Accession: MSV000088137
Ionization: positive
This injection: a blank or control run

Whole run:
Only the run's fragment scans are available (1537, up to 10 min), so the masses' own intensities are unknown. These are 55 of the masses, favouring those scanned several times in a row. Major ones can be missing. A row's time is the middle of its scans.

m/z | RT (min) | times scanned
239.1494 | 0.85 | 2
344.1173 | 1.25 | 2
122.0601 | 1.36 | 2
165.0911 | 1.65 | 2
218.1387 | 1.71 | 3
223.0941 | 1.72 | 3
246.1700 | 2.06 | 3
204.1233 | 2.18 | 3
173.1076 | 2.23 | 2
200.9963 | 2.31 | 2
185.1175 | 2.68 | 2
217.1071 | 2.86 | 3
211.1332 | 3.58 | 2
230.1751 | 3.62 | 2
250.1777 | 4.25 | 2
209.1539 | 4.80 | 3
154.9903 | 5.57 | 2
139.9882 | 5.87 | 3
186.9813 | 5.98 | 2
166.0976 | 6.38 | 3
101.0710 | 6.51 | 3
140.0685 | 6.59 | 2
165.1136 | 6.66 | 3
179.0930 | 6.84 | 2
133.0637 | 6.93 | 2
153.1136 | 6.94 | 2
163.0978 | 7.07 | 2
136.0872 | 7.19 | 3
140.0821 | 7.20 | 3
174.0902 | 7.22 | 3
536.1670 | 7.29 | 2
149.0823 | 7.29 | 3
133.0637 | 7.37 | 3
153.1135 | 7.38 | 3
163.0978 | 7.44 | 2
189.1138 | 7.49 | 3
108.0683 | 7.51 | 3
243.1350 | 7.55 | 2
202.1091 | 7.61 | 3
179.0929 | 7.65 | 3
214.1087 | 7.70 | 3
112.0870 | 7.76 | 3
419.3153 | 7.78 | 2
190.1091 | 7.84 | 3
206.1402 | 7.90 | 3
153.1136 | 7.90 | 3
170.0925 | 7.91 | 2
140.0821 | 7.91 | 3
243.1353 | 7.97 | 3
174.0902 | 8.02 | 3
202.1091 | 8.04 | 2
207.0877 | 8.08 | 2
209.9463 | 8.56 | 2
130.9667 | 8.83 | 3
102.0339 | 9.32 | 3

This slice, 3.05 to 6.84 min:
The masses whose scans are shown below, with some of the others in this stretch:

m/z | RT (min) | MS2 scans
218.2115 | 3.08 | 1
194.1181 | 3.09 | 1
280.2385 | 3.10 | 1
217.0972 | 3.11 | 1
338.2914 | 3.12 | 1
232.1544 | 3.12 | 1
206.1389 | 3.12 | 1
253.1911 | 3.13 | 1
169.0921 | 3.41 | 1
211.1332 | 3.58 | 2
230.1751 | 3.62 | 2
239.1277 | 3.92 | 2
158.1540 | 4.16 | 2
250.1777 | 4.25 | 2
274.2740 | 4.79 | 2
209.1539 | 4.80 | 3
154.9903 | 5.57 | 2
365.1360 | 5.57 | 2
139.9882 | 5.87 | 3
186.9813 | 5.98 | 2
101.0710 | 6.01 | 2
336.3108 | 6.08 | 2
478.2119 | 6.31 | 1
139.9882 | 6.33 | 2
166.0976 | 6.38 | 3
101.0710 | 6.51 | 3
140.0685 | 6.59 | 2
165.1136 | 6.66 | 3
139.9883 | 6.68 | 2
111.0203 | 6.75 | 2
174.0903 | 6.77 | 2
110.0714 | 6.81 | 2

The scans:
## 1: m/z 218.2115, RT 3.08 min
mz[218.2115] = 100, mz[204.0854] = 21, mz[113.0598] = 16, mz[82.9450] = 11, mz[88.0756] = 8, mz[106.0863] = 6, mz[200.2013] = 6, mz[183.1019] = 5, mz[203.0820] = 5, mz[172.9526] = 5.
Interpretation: Composition C12H28NO2+; not identified further.

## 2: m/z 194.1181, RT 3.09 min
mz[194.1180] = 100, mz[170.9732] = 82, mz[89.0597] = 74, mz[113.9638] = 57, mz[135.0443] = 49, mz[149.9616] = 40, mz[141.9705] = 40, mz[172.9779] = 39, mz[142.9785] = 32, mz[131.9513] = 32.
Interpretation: Ion formula probably C11H16NO2+. A better scan would help confirm this. Much of the strong signal is not assigned to this ion.

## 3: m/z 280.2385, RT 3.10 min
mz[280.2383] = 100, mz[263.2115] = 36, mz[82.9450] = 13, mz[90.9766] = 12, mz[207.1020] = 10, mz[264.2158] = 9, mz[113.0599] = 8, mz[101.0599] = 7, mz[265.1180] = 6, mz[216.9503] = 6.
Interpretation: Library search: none. Formula: undetermined. Precursor loses NH3 to 263.2115.

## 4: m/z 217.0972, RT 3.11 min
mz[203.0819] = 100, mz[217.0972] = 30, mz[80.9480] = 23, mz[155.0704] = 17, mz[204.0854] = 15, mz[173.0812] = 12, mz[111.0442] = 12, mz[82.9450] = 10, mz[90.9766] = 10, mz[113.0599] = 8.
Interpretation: Likely formula C12H12N2O2 ([M+H]+, ion C12H13N2O2+).
Structure candidates for C12H14N2O3 [M+H-H2O]+, most likely first: 2-Methoxyidazoxan, COC1(C2=NCCN2)COc2ccccc2O1: 0.14 | not listed: 0.86
Fragment ions: 217.0972 = precursor | 203.0819 = C11H11N2O2+ (CH2 lost) | 113.0599 = C6H9O2+ | 111.0442 = C6H7O2+

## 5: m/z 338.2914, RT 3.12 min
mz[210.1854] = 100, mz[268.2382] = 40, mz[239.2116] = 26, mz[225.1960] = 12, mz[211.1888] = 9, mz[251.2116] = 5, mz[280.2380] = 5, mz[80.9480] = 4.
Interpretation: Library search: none. Formula: undetermined.

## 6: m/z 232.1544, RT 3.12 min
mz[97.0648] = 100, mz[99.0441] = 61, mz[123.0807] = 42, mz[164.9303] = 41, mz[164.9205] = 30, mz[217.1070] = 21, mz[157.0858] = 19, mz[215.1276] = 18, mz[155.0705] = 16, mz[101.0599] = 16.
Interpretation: Likely formula C11H18O4 ([M+NH4]+, ion C11H22NO4+).
Fragment ions: 215.1276 = C11H19O4+ (NH3 lost) | 157.0858 = C8H13O3+ (C3H9NO lost) | 155.0705 = C8H11O3+ | 123.0807 = C8H11O+ | 101.0599 = C5H9O2+ | 99.0441 = C5H7O2+ | 97.0648 = C6H9O+

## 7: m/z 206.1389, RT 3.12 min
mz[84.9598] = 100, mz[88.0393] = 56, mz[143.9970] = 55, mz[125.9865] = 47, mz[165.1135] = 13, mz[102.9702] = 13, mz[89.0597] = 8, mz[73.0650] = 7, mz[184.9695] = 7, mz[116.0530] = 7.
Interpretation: Composition C9H20NO4+; not identified further. Much of the strong signal is not assigned to this ion.

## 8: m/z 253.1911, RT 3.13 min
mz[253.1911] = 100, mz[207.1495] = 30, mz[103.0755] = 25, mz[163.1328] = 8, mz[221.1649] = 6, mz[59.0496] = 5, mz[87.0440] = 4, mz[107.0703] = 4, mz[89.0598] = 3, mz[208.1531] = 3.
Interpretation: Ion formula probably C14H25N2O2+. A better scan would help confirm this.
Fragment ions: 253.1911 = precursor | 221.1649 = C13H21N2O+ (CH4O lost) | 207.1495 = C12H19N2O+ (C2H6O lost) | 103.0755 = C5H11O2+ | 87.0440 = C4H7O2+ | 59.0496 = C3H7O+

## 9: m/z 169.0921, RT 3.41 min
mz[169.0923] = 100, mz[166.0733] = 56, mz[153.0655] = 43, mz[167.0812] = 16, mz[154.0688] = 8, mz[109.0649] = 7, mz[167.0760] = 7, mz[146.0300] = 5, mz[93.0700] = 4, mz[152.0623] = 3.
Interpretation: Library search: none. Formula: undetermined. Low-mass fragments fit 93.0700 C7H9+.

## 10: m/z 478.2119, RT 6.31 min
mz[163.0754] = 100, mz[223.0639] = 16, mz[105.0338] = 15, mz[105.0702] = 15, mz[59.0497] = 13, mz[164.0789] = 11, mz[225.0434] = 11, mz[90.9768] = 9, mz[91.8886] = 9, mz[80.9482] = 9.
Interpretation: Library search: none. Formula: undetermined. Low-mass fragments fit 105.0702 C8H9+, 59.0497 C3H7O+.

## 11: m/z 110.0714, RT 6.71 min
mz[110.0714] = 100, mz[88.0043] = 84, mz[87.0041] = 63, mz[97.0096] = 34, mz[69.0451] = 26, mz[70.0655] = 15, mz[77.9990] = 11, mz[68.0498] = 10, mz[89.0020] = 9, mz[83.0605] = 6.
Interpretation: Composition C5H8N3+; not identified further. Possibly formed in the source. Much of the strong signal is not assigned to this ion.

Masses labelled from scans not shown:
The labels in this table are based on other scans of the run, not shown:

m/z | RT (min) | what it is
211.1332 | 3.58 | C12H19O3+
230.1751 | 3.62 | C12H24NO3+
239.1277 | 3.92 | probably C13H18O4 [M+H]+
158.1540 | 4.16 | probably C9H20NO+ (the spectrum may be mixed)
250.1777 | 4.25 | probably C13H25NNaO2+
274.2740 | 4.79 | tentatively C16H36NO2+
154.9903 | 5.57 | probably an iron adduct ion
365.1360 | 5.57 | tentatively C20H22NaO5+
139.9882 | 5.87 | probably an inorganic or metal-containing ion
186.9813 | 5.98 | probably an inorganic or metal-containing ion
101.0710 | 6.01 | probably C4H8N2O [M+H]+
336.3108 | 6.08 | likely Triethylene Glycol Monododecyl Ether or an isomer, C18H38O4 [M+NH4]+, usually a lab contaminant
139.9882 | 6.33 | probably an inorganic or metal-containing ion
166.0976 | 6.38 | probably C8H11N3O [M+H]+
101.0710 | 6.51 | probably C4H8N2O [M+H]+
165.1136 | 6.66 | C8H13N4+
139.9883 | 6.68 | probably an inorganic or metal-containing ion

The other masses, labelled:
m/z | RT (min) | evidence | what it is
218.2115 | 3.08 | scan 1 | probably C12H28NO2+
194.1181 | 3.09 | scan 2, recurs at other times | tentatively C11H16NO2+ (the spectrum may be mixed) (perhaps background, or a peak's tail)
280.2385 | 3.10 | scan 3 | unlabelled
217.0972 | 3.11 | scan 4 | probably C12H12N2O2 [M+H]+
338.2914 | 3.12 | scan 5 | unlabelled
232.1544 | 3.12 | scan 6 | probably C11H18O4 [M+NH4]+
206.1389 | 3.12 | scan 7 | probably C9H20NO4+ (the spectrum may be mixed)
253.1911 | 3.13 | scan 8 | tentatively C14H25N2O2+
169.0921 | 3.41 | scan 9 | unlabelled
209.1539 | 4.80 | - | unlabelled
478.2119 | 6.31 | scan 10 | unlabelled
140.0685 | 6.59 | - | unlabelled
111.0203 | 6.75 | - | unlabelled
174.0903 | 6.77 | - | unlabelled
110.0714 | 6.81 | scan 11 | probably C5H8N3+ (the spectrum may be mixed)